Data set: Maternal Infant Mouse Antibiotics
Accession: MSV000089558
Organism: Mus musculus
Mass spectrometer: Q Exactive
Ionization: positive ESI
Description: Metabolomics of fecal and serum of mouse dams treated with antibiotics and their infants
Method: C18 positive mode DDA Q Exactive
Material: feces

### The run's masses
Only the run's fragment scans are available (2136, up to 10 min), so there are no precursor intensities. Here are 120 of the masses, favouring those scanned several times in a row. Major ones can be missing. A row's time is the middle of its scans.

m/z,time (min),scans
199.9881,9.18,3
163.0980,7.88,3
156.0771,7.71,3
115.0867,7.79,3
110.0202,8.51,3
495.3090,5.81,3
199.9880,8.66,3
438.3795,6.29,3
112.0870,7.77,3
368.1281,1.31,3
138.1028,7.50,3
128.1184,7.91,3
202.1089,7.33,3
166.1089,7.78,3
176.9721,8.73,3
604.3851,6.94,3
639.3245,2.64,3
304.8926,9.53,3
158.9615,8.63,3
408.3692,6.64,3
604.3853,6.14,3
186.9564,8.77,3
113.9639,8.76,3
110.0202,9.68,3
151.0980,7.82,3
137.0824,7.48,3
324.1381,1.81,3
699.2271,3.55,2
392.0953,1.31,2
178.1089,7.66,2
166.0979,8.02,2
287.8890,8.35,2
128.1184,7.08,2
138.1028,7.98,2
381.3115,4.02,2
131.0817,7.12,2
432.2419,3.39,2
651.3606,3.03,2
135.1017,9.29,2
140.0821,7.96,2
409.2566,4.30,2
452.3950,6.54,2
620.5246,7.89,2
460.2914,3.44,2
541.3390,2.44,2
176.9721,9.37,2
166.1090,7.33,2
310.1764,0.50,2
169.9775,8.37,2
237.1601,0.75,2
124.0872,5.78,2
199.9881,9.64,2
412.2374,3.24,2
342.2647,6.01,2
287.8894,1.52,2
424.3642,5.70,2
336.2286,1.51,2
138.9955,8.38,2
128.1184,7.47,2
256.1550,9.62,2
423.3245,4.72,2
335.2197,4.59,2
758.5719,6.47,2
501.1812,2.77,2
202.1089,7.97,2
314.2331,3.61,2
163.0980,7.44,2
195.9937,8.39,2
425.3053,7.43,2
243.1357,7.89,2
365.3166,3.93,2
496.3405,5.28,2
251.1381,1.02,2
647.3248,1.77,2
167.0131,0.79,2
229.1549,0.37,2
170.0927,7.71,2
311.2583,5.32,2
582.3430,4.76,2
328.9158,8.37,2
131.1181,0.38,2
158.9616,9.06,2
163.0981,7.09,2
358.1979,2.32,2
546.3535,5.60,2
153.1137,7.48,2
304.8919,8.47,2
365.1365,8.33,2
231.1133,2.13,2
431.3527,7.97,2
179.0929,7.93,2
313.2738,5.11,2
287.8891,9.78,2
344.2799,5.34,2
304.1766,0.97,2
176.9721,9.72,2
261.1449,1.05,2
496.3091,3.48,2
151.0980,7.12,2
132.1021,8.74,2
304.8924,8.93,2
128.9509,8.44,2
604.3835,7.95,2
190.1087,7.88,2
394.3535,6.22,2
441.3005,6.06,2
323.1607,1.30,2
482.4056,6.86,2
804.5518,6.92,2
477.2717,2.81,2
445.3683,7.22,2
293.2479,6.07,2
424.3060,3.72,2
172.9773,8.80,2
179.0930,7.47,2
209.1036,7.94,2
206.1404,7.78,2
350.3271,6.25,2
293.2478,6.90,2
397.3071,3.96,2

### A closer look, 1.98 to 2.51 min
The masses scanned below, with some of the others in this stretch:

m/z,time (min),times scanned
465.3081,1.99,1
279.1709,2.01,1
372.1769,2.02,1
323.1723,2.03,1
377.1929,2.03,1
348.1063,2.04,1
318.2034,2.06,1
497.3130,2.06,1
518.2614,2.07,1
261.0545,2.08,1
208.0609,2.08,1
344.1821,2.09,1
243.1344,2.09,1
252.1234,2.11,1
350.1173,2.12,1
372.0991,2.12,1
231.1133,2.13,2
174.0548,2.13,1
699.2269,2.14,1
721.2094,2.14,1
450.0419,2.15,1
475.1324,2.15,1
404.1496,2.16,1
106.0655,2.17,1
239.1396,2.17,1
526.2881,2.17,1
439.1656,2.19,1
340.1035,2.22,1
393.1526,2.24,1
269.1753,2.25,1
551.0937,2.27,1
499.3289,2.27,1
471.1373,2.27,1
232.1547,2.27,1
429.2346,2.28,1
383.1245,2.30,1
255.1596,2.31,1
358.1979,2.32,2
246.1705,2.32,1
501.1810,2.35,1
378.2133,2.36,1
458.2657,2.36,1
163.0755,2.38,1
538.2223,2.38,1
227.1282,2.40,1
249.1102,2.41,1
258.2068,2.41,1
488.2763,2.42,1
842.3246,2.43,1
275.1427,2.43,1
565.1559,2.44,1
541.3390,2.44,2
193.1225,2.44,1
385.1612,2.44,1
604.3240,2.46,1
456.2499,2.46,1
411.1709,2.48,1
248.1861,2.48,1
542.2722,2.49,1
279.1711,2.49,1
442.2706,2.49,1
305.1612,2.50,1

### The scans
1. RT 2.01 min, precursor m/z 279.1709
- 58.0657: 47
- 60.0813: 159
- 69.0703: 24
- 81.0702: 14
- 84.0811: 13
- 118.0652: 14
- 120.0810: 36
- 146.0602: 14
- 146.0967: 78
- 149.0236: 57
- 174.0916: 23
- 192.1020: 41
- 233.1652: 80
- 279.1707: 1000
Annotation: Best ion formula, uncertain: C15H23N2O3+.
Assigned peaks:
- m/z 279.1707 C15H23N2O3+ precursor
- m/z 233.1652 C14H21N2O+ loss of CH2O2
- m/z 192.1020 C11H14NO2+ loss of C4H9NO
- m/z 174.0916 C11H12NO+ loss of C4H11NO2
- m/z 149.0236 C8H5O3+ loss of C7H18N2
- m/z 146.0967 C10H12N+ loss of C5H11NO3
- m/z 146.0602 C9H8NO+ loss of C6H15NO2
- m/z 120.0810 C8H10N+ loss of C7H13NO3
- m/z 118.0652 C8H8N+ loss of C7H15NO3
- m/z 84.0811 C5H10N+ loss of C10H13NO3
- m/z 81.0702 C6H9+ loss of C9H14N2O3
- m/z 69.0703 C5H9+
- m/z 60.0813 C3H10N+
- m/z 58.0657 C3H8N+

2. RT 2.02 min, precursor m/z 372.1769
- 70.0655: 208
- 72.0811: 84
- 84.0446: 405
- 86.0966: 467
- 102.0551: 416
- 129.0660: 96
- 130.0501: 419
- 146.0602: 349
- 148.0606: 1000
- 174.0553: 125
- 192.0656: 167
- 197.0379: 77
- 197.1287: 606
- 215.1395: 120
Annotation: C16H26N3O7+; most likely C16H25N3O7 as [M+H]+. No structure assigned. Likely class: Polypeptides.
Chance of each structure:
- CC(C)CC(NC(=O)C1CCC(=O)N1)C(=O)NC(CCC(=O)O)C(=O)O as [M+H]+ (in silico), p=15%
- Glu-Leu-Glu, CC(C)CC(NC(=O)C(N)CCC(=O)O)C(=O)NC(CCC(=O)O)C(=O)O as [M+H-H2O]+, p=10%
- not listed, p=75%
Assigned peaks:
- m/z 215.1395 C10H19N2O3+ loss of C6H7NO4
- m/z 197.1287 C10H17N2O2+ loss of C6H9NO5
- m/z 192.0656 C10H10NO3+ loss of C6H16N2O4
- m/z 174.0553 C10H8NO2+
- m/z 148.0606 C5H10NO4+
- m/z 146.0602 C9H8NO+
- m/z 130.0501 C5H8NO3+
- m/z 129.0660 C5H9N2O2+
- m/z 102.0551 C4H8NO2+
- m/z 86.0966 C5H12N+
- m/z 84.0446 C4H6NO+
- m/z 72.0811 C4H10N+
- m/z 70.0655 C4H8N+

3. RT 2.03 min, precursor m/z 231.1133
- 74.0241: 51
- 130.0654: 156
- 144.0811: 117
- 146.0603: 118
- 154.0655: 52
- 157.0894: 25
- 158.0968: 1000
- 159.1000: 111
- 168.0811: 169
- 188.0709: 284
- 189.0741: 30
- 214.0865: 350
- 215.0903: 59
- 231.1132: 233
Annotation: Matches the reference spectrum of Tetrahydroharman-3-carboxylic acid. Formula C13H14N2O2, ion [M+H]+, structure C1c2c([nH]c3ccccc23)C(C)NC1C(=O)O. (Harmala alkaloids).
Assigned peaks:
- m/z 231.1132 C13H15N2O2+ precursor
- m/z 214.0865 C13H12NO2+ loss of NH3
- m/z 188.0709 C11H10NO2+ loss of C2H5N
- m/z 168.0811 C12H10N+ loss of CH5NO2
- m/z 158.0968 C11H12N+ loss of C2H3NO2
- m/z 154.0655 C11H8N+ loss of C2H7NO2
- m/z 146.0603 C9H8NO+ loss of C4H7NO
- m/z 144.0811 C10H10N+ loss of C3H5NO2
- m/z 130.0654 C9H8N+ indolylmethyl (quinolinium)
- m/z 74.0241 C2H4NO2+ loss of C11H11N

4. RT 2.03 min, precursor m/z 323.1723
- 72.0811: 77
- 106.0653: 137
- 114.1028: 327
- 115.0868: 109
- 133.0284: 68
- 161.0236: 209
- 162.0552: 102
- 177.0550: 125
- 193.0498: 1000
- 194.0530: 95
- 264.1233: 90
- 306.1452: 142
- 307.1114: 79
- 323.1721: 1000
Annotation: C15H23N4O4+; most likely C15H22N4O4 as [M+H]+. No structure assigned. Likely class: Cinnamic acids and derivatives.
Assigned peaks:
- m/z 323.1721 C15H23N4O4+ precursor
- m/z 306.1452 C15H20N3O4+ loss of NH3
- m/z 264.1233 C14H18NO4+ loss of CH5N3
- m/z 193.0498 C10H9O4+ loss of C5H14N4
- m/z 177.0550 C10H9O3+ loss of C5H14N4O
- m/z 162.0552 C9H8NO2+ loss of C6H15N3O2
- m/z 161.0236 C9H5O3+ loss of C6H18N4O
- m/z 133.0284 C8H5O2+ loss of C7H18N4O2
- m/z 115.0868 C5H11N2O+
- m/z 114.1028 C5H12N3+
- m/z 106.0653 C7H8N+
- m/z 72.0811 C4H10N+

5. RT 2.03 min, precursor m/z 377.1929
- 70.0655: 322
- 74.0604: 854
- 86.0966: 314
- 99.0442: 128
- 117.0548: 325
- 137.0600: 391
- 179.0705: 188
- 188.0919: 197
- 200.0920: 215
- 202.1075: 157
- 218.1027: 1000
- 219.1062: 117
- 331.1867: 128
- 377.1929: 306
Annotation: C16H29N2O8+; most likely C16H28N2O8 as [M+H]+. No structure assigned.
Assigned peaks:
- m/z 377.1929 C16H29N2O8+ precursor
- m/z 331.1867 C15H27N2O6+ loss of CH2O2
- m/z 218.1027 C9H16NO5+ loss of C7H13NO3
- m/z 202.1075 C9H16NO4+ loss of C7H13NO4
- m/z 200.0920 C9H14NO4+ loss of C7H15NO4
- m/z 188.0919 C8H14NO4+ loss of C8H15NO4
- m/z 179.0705 C10H11O3+
- m/z 137.0600 C8H9O2+
- m/z 117.0548 C5H9O3+
- m/z 99.0442 C5H7O2+
- m/z 86.0966 C5H12N+
- m/z 74.0604 C3H8NO+
- m/z 70.0655 C4H8N+

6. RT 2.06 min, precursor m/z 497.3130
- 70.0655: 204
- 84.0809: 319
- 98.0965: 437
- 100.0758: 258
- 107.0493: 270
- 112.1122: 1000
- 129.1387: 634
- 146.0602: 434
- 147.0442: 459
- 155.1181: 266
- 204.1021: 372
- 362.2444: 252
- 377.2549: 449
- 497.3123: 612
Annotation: C28H41N4O4+; most likely C28H40N4O4 as [M+H]+. No structure assigned.
Chance of each structure for C28H40N4O4 [M+H]+:
- O=C1CC(c2ccc(O)cc2)NCCCNCCCCN(C(=O)CCc2ccc(O)cc2)CCCN1 (in silico), p=20%
- not listed, p=80%
Assigned peaks:
- m/z 497.3123 C28H41N4O4+ precursor
- m/z 377.2549 C20H33N4O3+ loss of C8H8O
- m/z 362.2444 C20H32N3O3+ loss of C8H9NO
- m/z 204.1021 C12H14NO2+
- m/z 155.1181 C8H15N2O+
- m/z 147.0442 C9H7O2+
- m/z 146.0602 C9H8NO+
- m/z 129.1387 C7H17N2+
- m/z 112.1122 C7H14N+
- m/z 107.0493 C7H7O+
- m/z 100.0758 C5H10NO+
- m/z 98.0965 C6H12N+
- m/z 84.0809 C5H10N+
- m/z 70.0655 C4H8N+

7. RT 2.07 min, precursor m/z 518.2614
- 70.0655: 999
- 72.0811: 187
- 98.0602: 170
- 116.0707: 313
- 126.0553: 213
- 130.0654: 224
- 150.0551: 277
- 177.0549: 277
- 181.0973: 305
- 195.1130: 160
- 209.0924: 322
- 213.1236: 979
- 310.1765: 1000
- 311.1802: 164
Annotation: C25H36N5O7+; most likely C25H35N5O7 as [M+H]+. No structure assigned.
Assigned peaks:
- m/z 310.1765 C15H24N3O4+
- m/z 213.1236 C10H17N2O3+
- m/z 209.0924 C10H13N2O3+
- m/z 195.1130 C10H15N2O2+
- m/z 181.0973 C9H13N2O2+
- m/z 177.0549 C10H9O3+
- m/z 150.0551 C8H8NO2+
- m/z 130.0654 C9H8N+
- m/z 126.0553 C6H8NO2+
- m/z 116.0707 C5H10NO2+
- m/z 98.0602 C5H8NO+
- m/z 72.0811 C4H10N+
- m/z 70.0655 C4H8N+

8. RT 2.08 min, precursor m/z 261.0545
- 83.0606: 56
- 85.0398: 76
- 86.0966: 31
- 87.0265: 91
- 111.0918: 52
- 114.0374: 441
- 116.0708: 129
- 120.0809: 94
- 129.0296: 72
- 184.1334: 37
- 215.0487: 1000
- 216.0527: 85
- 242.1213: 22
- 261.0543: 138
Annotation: C9H13N2O5S+; most likely C9H12N2O5S as [M+H]+. No structure assigned. Likely class: Carboxylic acids and derivatives.
Chance of each structure for C9H12N2O5S [M+H]+:
- CC1(C)SC2C(C(=O)O)NC(=O)N2C1C(=O)O, p=34%
- not listed, p=66%
Assigned peaks:
- m/z 261.0543 C9H13N2O5S+ precursor
- m/z 215.0487 C8H11N2O3S+ loss of CH2O2
- m/z 129.0296 C4H5N2O3+ loss of C5H8O2S
- m/z 120.0809 C8H10N+ loss of CH3NO5S
- m/z 116.0708 C5H10NO2+ loss of C4H3NO3S
- m/z 114.0374 C5H8NS+ loss of C4H5NO5
- m/z 111.0918 C6H11N2+ loss of C3H2O5S
- m/z 87.0265 C4H7S+ loss of C5H6N2O5
- m/z 85.0398 C3H5N2O+ loss of C6H8O4S
- m/z 83.0606 C4H7N2+ loss of C5H6O5S

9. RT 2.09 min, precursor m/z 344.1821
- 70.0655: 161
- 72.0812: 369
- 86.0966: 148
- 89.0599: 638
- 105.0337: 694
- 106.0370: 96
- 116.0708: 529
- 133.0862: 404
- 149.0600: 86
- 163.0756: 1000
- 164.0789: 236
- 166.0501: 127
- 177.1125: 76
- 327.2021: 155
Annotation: C15H26N3O6+; most likely C15H25N3O6 as [M+H]+. No structure assigned. Likely class: Carboxylic acids and derivatives.
Chance of each structure for C15H25N3O6 [M+H]+:
- Glu-Val-Pro, CC(C)C(NC(=O)C(N)CCC(=O)O)C(=O)N1CCCC1C(=O)O, p=13%
- not listed, p=87%
Assigned peaks:
- m/z 177.1125 C8H17O4+ loss of C7H9N3O2
- m/z 166.0501 C8H8NO3+ loss of C7H18N2O3
- m/z 163.0756 C10H11O2+ loss of C5H15N3O4
- m/z 149.0600 C9H9O2+ loss of C6H17N3O4
- m/z 133.0862 C6H13O3+
- m/z 116.0708 C5H10NO2+
- m/z 105.0337 C7H5O+
- m/z 89.0599 C4H9O2+
- m/z 86.0966 C5H12N+
- m/z 72.0812 C4H10N+
- m/z 70.0655 C4H8N+

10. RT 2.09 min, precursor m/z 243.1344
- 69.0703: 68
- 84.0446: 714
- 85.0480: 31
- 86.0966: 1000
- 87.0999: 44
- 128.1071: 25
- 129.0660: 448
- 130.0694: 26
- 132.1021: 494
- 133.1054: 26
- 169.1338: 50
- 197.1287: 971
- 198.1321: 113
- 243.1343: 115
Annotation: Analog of Pyroglutamylvaline (CC(C)C(NC(=O)C1CCC(=O)N1)C(=O)O); mass difference +14.0157, +CH2. Likely C11H18N2O4, observed as [M+H]+. Reads as one more CH2 (methylated form or homolog). Treat the relationship as a lead only.
Assigned peaks:
- m/z 243.1343 C11H19N2O4+ precursor
- m/z 197.1287 C10H17N2O2+ loss of CH2O2
- m/z 169.1338 C9H17N2O+ loss of C2H2O3
- m/z 132.1021 C6H14NO2+ loss of C5H5NO2
- m/z 129.0660 C5H9N2O2+ loss of C6H10O2
- m/z 86.0966 C5H12N+ loss of C6H7NO4
- m/z 84.0446 C4H6NO+ loss of C7H13NO3
- m/z 69.0703 C5H9+ loss of C6H10N2O4

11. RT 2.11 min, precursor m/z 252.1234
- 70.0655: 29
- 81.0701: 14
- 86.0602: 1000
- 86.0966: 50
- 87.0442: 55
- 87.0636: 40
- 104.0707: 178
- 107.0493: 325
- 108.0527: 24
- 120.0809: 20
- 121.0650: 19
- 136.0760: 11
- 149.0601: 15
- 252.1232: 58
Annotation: The ion is C13H18NO4+. Likely class: Carboxylic acids and derivatives.
Assigned peaks:
- m/z 252.1232 C13H18NO4+ precursor
- m/z 107.0493 C7H7O+ loss of C6H11NO3
- m/z 104.0707 C4H10NO2+ loss of C9H8O2
- m/z 87.0442 C4H7O2+ loss of C9H11NO2
- m/z 86.0966 C5H12N+ loss of C8H6O4
- m/z 86.0602 C4H8NO+ loss of C9H10O3

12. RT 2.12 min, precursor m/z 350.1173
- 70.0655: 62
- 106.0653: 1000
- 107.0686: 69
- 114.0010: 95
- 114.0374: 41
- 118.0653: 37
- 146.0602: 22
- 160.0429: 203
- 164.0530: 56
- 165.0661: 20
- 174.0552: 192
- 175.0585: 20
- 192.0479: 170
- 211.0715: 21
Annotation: C16H19N3O4S, seen as [M+H]+. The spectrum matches Ampicillin, CC1(C)SC2C(NC(=O)C(N)c3ccccc3)C(=O)N2C1C(=O)O (MSI level 2). (Organoheterocyclic compounds / Lactams).
Assigned peaks:
- m/z 211.0715 C9H11N2O4+ loss of C7H9NS
- m/z 192.0479 C10H10NOS+ loss of C6H10N2O3
- m/z 174.0552 C10H8NO2+ loss of C6H12N2O2S
- m/z 165.0661 C8H9N2O2+ loss of C8H11NO2S
- m/z 164.0530 C9H10NS+ loss of C7H10N2O4
- m/z 160.0429 C6H10NO2S+ loss of C10H10N2O2
- m/z 146.0602 C9H8NO+
- m/z 118.0653 C8H8N+
- m/z 114.0374 C5H8NS+
- m/z 114.0010 C4H4NOS+
- m/z 106.0653 C7H8N+ (piece *C(N)c1ccccc1)
- m/z 70.0655 C4H8N+

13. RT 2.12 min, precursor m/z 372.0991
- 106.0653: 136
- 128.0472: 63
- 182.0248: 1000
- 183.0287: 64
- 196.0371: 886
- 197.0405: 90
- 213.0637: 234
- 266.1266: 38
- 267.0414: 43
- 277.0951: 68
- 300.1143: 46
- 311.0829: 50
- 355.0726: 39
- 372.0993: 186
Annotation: Elutes with scan 12, and together they fit one molecule, C16H19N3O4S, as [M+H]+ there and [M+Na]+ here. Putatively Ampicillin (C16H19N3O4S, [M+Na]+): CC1(C)SC2C(NC(=O)C(N)c3ccccc3)C(=O)N2C1C(=O)O. Class: Organoheterocyclic compounds > Lactams.
Assigned peaks:
- m/z 372.0993 C16H19N3NaO4S+ precursor
- m/z 355.0726 C16H16N2NaO4S+ loss of NH3
- m/z 311.0829 C15H16N2NaO2S+ loss of CH3NO2
- m/z 300.1143 C14H19N3NaOS+ loss of C2O3
- m/z 277.0951 C15H14N2NaO2+ loss of CH5NO2S
- m/z 267.0414 C9H12N2NaO4S+ loss of C7H7N
- m/z 266.1266 C14H17N3NaO+ loss of C2H2O3S
- m/z 213.0637 C10H10N2NaO2+ loss of C6H9NO2S
- m/z 196.0371 C10H7NNaO2+ loss of C6H12N2O2S
- m/z 128.0472 C7H7NNa+
- m/z 106.0653 C7H8N+ (piece *C(N)c1ccccc1)

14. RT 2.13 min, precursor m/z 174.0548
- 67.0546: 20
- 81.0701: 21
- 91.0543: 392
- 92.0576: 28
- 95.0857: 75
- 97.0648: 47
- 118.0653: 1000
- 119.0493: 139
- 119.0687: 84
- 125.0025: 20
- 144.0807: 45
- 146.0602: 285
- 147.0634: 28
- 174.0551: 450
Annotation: The ion is C10H8NO2+.
Chance of each structure:
- 5-hydroxyindole-3-acetic acid, O=C(O)Cc1c[nH]c2ccc(O)cc12 as [M+H-H2O]+, p=9%
- 4-benzylidene-1,3-oxazol-5-one, O=C1OC=NC1=Cc1ccccc1 as [M+H]+, p=4%
- not listed, p=87%
Assigned peaks:
- m/z 174.0551 C10H8NO2+ precursor
- m/z 146.0602 C9H8NO+ loss of CO
- m/z 119.0493 C8H7O+ loss of C2HNO
- m/z 118.0653 C8H8N+ loss of C2O2
- m/z 91.0543 C7H7+ loss of C3HNO2

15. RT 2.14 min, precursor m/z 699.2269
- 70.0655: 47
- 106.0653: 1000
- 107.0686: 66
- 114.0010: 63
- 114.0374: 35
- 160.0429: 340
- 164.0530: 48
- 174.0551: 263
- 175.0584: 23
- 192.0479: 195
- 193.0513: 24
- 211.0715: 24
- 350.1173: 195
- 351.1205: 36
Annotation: Appears at about the same time as scan 12, and the two masses fit one molecule, C16H19N3O4S, as [M+H]+ there and [2M+H]+ here. So this ion is probably C32H39N6O8S2+.
Assigned peaks:
- m/z 192.0479 C10H10NOS+
- m/z 174.0551 C10H8NO2+
- m/z 164.0530 C9H10NS+
- m/z 160.0429 C6H10NO2S+
- m/z 114.0010 C4H4NOS+
- m/z 106.0653 C7H8N+
- m/z 70.0655 C4H8N+

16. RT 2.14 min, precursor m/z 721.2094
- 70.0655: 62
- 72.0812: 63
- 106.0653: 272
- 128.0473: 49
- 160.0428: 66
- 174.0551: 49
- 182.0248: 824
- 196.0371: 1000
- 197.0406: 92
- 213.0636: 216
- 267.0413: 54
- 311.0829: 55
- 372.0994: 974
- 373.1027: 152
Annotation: Comes out with scan 12, and together they fit one molecule, C16H19N3O4S, as [M+H]+ there and [2M+Na]+ here. The ion is then C32H38N6NaO8S2+.
Assigned peaks:
- m/z 213.0636 C10H10N2NaO2+
- m/z 196.0371 C10H7NNaO2+
- m/z 174.0551 C10H8NO2+
- m/z 160.0428 C6H10NO2S+
- m/z 128.0473 C7H7NNa+
- m/z 106.0653 C7H8N+
- m/z 72.0812 C4H10N+
- m/z 70.0655 C4H8N+

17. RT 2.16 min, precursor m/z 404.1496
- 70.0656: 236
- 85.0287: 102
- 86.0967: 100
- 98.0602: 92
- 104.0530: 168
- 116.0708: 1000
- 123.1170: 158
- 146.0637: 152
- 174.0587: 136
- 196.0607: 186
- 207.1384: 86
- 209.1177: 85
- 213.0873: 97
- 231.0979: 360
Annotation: C16H26N3O7S+; most likely C16H25N3O7S as [M+H]+. No structure assigned. Likely class: Carboxylic acids and derivatives.
Chance of each structure for C16H25N3O7S [M+H]+:
- CSCCC(NC(C)=O)C(=O)NC(CC(=O)O)C(=O)N1CCCC1C(=O)O (in silico), p=22%
- not listed, p=78%
Assigned peaks:
- m/z 231.0979 C9H15N2O5+ loss of C7H11NO2S
- m/z 213.0873 C9H13N2O4+ loss of C7H13NO3S
- m/z 209.1177 C12H17O3+ loss of C4H9N3O4S
- m/z 207.1384 C13H19O2+ loss of C3H7N3O5S
- m/z 196.0607 C9H10NO4+
- m/z 174.0587 C7H12NO2S+
- m/z 146.0637 C6H12NOS+
- m/z 123.1170 C9H15+
- m/z 116.0708 C5H10NO2+
- m/z 104.0530 C4H10NS+
- m/z 98.0602 C5H8NO+
- m/z 86.0967 C5H12N+
- m/z 85.0287 C4H5O2+
- m/z 70.0656 C4H8N+

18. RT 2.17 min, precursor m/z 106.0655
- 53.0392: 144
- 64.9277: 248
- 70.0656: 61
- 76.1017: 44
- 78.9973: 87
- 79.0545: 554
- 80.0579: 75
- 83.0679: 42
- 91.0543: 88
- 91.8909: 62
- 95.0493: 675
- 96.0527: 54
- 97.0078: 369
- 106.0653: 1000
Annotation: The ion is C7H8N+. Possibly formed in the source.

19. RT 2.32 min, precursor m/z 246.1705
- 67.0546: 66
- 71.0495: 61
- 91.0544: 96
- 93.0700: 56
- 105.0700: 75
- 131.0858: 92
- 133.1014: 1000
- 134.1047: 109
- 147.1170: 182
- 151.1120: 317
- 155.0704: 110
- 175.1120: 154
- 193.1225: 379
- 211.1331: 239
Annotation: C12H24NO4+; most likely C12H20O4 as [M+NH4]+. No structure assigned.
Chance of each structure for C12H20O4 [M+NH4]+:
- 11-hydroxy-9,10-dihydrojasmonic acid, CC(O)CCCC1C(=O)CCC1CC(=O)O, p=19%
- 12-hydroxy-9,10-dihydrojasmonic acid, O=C(O)CC1CCC(=O)C1CCCCCO, p=3%
- not listed, p=78%
Assigned peaks:
- m/z 211.1331 C12H19O3+ loss of H2O + NH3
- m/z 193.1225 C12H17O2+ loss of 2 H2O + NH3
- m/z 175.1120 C12H15O+
- m/z 151.1120 C10H15O+
- m/z 147.1170 C11H15+
- m/z 133.1014 C10H13+
- m/z 131.0858 C10H11+
- m/z 105.0700 C8H9+
- m/z 93.0700 C7H9+
- m/z 91.0544 C7H7+
- m/z 71.0495 C4H7O+ loss of C8H17NO3
- m/z 67.0546 C5H7+ loss of C7H17NO4

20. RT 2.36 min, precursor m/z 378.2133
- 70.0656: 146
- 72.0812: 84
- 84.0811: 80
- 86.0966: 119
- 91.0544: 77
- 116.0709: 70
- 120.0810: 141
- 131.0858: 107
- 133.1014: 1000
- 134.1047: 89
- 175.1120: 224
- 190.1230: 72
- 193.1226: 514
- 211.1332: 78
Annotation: C17H32NO8+; most likely C17H28O8 as [M+NH4]+. No structure assigned.
Assigned peaks:
- m/z 211.1332 C12H19O3+ loss of C5H13NO5
- m/z 193.1226 C12H17O2+
- m/z 190.1230 C12H16NO+
- m/z 175.1120 C12H15O+
- m/z 133.1014 C10H13+
- m/z 131.0858 C10H11+
- m/z 91.0544 C7H7+

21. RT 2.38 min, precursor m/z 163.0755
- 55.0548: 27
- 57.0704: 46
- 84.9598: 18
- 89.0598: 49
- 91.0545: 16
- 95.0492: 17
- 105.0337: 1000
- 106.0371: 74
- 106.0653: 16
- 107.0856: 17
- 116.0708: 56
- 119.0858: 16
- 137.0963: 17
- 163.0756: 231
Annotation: The ion is C10H11O2+. Possibly formed in the source.
Assigned peaks:
- m/z 163.0756 C10H11O2+ precursor
- m/z 105.0337 C7H5O+ loss of C3H6O

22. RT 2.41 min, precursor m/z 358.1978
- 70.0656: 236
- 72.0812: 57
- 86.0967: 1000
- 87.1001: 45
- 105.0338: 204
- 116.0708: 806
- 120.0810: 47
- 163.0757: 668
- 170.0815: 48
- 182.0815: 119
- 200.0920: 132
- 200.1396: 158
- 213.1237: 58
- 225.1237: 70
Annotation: C16H28N3O6+; most likely C16H27N3O6 as [M+H]+. No structure assigned. Likely class: Carboxylic acids and derivatives.
Assigned peaks:
- m/z 225.1237 C11H17N2O3+ loss of C5H11NO3
- m/z 213.1237 C10H17N2O3+ loss of C6H11NO3
- m/z 200.1396 C9H18N3O2+ loss of C7H10O4
- m/z 200.0920 C9H14NO4+ loss of C7H14N2O2
- m/z 182.0815 C9H12NO3+ loss of C7H16N2O3
- m/z 170.0815 C8H12NO3+ loss of C8H16N2O3
- m/z 163.0757 C10H11O2+ loss of C6H17N3O4
- m/z 120.0810 C8H10N+
- m/z 116.0708 C5H10NO2+
- m/z 105.0338 C7H5O+
- m/z 86.0967 C5H12N+
- m/z 72.0812 C4H10N+
- m/z 70.0656 C4H8N+

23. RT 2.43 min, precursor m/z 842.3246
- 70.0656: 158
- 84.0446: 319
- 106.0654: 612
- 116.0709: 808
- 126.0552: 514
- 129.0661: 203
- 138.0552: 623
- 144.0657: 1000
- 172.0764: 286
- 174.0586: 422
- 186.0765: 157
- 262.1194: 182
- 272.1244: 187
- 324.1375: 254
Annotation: Fragments with one fitting formula: 144.0657 C6H10NO3+, 138.0552 C7H8NO2+, 129.0661 C5H9N2O2+, 126.0552 C6H8NO2+, 116.0709 C5H10NO2+, 106.0654 C7H8N+, 84.0446 C4H6NO+, 70.0656 C4H8N+.

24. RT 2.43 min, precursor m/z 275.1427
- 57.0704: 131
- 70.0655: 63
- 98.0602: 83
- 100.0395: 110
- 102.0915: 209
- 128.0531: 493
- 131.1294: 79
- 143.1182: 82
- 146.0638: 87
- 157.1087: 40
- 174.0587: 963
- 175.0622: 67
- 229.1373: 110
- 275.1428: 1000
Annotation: Best ion formula, uncertain: C12H23N2O3S+.
Assigned peaks:
- m/z 275.1428 C12H23N2O3S+ precursor
- m/z 229.1373 C11H21N2OS+ loss of CH2O2
- m/z 174.0587 C7H12NO2S+ loss of C5H11NO
- m/z 146.0638 C6H12NOS+ loss of C6H11NO2
- m/z 143.1182 C7H15N2O+ loss of C5H8O2S
- m/z 128.0531 C6H10NS+ loss of C6H13NO3
- m/z 102.0915 C5H12NO+ loss of C7H11NO2S
- m/z 100.0395 C4H6NO2+ loss of C8H17NOS
- m/z 98.0602 C5H8NO+ loss of C7H15NO2S
- m/z 70.0655 C4H8N+
- m/z 57.0704 C4H9+

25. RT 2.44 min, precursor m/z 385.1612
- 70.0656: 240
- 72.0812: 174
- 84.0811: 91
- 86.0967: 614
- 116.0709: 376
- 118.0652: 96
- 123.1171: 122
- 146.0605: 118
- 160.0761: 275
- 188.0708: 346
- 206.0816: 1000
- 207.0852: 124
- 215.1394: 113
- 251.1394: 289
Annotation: C17H25N2O8+; most likely C17H21NO8 as [M+NH4]+. No structure assigned. A better scan would help confirm this.
Assigned peaks:
- m/z 251.1394 C13H19N2O3+ loss of C4H6O5
- m/z 215.1394 C10H19N2O3+ loss of C7H6O5
- m/z 206.0816 C11H12NO3+ loss of C6H13NO5
- m/z 188.0708 C11H10NO2+ loss of C6H15NO6
- m/z 160.0761 C10H10NO+
- m/z 146.0605 C9H8NO+
- m/z 123.1171 C9H15+
- m/z 118.0652 C8H8N+
- m/z 116.0709 C5H10NO2+
- m/z 86.0967 C5H12N+
- m/z 84.0811 C5H10N+
- m/z 72.0812 C4H10N+
- m/z 70.0656 C4H8N+

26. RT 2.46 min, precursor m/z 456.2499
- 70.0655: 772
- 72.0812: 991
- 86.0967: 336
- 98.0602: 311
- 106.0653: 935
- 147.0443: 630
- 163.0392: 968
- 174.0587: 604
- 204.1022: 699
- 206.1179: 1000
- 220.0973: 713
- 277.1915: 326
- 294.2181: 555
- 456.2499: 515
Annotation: C25H34N3O5+; most likely C25H33N3O5 as [M+H]+. No structure assigned.
Chance of each structure for C25H33N3O5 [M+H]+:
- O=C(C=Cc1ccc(O)c(O)c1)NCCCNCCCCNC(=O)CCc1ccc(O)cc1 (in silico), p=6%
- O=C(C=Cc1ccc(O)c(O)c1)NCCCCNCCCNC(=O)CCc1ccc(O)cc1 (in silico), p=5%
- NCCCCN(CCCNC(=O)CCc1ccc(O)cc1)C(=O)C=Cc1ccc(O)c(O)c1 (in silico), p=4%
- not listed, p=85%
Assigned peaks:
- m/z 456.2499 C25H34N3O5+ precursor
- m/z 294.2181 C16H28N3O2+ loss of C9H6O3
- m/z 277.1915 C16H25N2O2+ loss of C9H9NO3
- m/z 220.0973 C12H14NO3+
- m/z 206.1179 C12H16NO2+
- m/z 204.1022 C12H14NO2+
- m/z 163.0392 C9H7O3+
- m/z 147.0443 C9H7O2+
- m/z 106.0653 C7H8N+
- m/z 98.0602 C5H8NO+
- m/z 86.0967 C5H12N+
- m/z 72.0812 C4H10N+
- m/z 70.0655 C4H8N+

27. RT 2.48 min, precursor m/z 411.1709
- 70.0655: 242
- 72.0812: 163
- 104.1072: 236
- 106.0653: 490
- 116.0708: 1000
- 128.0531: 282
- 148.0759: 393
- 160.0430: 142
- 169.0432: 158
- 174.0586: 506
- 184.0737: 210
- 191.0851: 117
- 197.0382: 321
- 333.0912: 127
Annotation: Fragments with one fitting formula: 116.0708 C5H10NO2+, 106.0653 C7H8N+, 104.1072 C5H14NO+, 72.0812 C4H10N+, 70.0655 C4H8N+.

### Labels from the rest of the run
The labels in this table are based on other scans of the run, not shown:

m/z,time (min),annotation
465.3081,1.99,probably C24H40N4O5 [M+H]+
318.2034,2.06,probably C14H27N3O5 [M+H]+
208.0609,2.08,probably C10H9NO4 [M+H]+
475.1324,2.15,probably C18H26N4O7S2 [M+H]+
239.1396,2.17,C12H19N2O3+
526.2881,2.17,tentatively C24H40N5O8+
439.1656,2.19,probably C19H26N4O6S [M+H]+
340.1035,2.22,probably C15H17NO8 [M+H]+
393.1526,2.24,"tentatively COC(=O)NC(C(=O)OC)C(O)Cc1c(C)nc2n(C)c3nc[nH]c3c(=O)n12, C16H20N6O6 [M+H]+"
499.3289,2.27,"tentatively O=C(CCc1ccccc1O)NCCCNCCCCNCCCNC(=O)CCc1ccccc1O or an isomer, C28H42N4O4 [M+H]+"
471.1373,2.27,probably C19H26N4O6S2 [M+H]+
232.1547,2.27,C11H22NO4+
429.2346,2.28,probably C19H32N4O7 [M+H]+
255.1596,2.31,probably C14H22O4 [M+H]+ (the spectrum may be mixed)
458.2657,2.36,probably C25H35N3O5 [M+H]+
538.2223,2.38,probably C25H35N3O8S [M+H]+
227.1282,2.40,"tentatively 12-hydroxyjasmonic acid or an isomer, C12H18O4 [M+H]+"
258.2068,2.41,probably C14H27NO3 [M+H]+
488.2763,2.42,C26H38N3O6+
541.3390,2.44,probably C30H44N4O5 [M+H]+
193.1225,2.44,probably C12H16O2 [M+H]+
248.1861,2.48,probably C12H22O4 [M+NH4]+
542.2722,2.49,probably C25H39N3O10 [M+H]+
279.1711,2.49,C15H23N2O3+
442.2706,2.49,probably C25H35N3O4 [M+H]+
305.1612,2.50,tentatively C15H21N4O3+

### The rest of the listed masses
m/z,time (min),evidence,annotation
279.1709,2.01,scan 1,tentatively C15H23N2O3+
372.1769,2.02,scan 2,probably C16H25N3O7 [M+H]+
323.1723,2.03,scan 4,probably C15H22N4O4 [M+H]+
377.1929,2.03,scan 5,probably C16H28N2O8 [M+H]+
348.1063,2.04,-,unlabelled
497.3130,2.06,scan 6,probably C28H40N4O4 [M+H]+
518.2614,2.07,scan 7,probably C25H35N5O7 [M+H]+
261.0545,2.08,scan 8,probably C9H12N2O5S [M+H]+
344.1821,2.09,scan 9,probably C15H25N3O6 [M+H]+
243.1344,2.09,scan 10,probably C11H18N2O4 [M+H]+
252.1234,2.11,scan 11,C13H18NO4+
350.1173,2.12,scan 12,"putatively Ampicillin, C16H19N3O4S [M+H]+"
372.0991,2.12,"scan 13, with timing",probably [M+Na]+ of the molecule that gives 350.1173 (putatively Ampicillin)
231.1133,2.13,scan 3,"putatively Tetrahydroharman-3-carboxylic acid, C13H14N2O2 [M+H]+"
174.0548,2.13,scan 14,C10H8NO2+
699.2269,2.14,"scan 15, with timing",probably [2M+H]+ of the molecule that gives 350.1173 (putatively Ampicillin)
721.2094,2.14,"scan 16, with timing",probably [2M+Na]+ of the molecule that gives 350.1173 (putatively Ampicillin)
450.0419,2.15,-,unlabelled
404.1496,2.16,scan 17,probably C16H25N3O7S [M+H]+
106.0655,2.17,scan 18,probably C7H8N+
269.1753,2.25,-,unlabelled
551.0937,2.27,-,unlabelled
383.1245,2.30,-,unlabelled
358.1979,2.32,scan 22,probably C16H27N3O6 [M+H]+
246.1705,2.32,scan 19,probably C12H20O4 [M+NH4]+
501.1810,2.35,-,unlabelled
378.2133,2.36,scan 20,probably C17H28O8 [M+NH4]+
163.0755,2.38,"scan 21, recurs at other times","C10H11O2+ (perhaps background, or a peak's tail)"
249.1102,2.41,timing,probably [M+Na]+ of the molecule that gives 227.1282 (tentatively 12-hydroxyjasmonic acid or an isomer)
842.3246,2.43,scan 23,unlabelled
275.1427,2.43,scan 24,tentatively C12H23N2O3S+
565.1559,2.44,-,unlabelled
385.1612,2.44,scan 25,probably C17H21NO8 [M+NH4]+
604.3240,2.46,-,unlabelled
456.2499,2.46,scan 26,probably C25H33N3O5 [M+H]+
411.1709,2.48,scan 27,unlabelled

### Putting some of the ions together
- At 2.12 min, 4 masses probably come from one molecule, putatively Ampicillin (C16H19N3O4S): 350.1173 [M+H]+, 372.0991 [M+Na]+, 699.2269 [2M+H]+ and 721.2094 [2M+Na]+.
- At 2.40 min, 2 masses probably come from one molecule, tentatively 12-hydroxyjasmonic acid or an isomer (C12H18O4): 227.1282 [M+H]+ and 249.1102 [M+Na]+.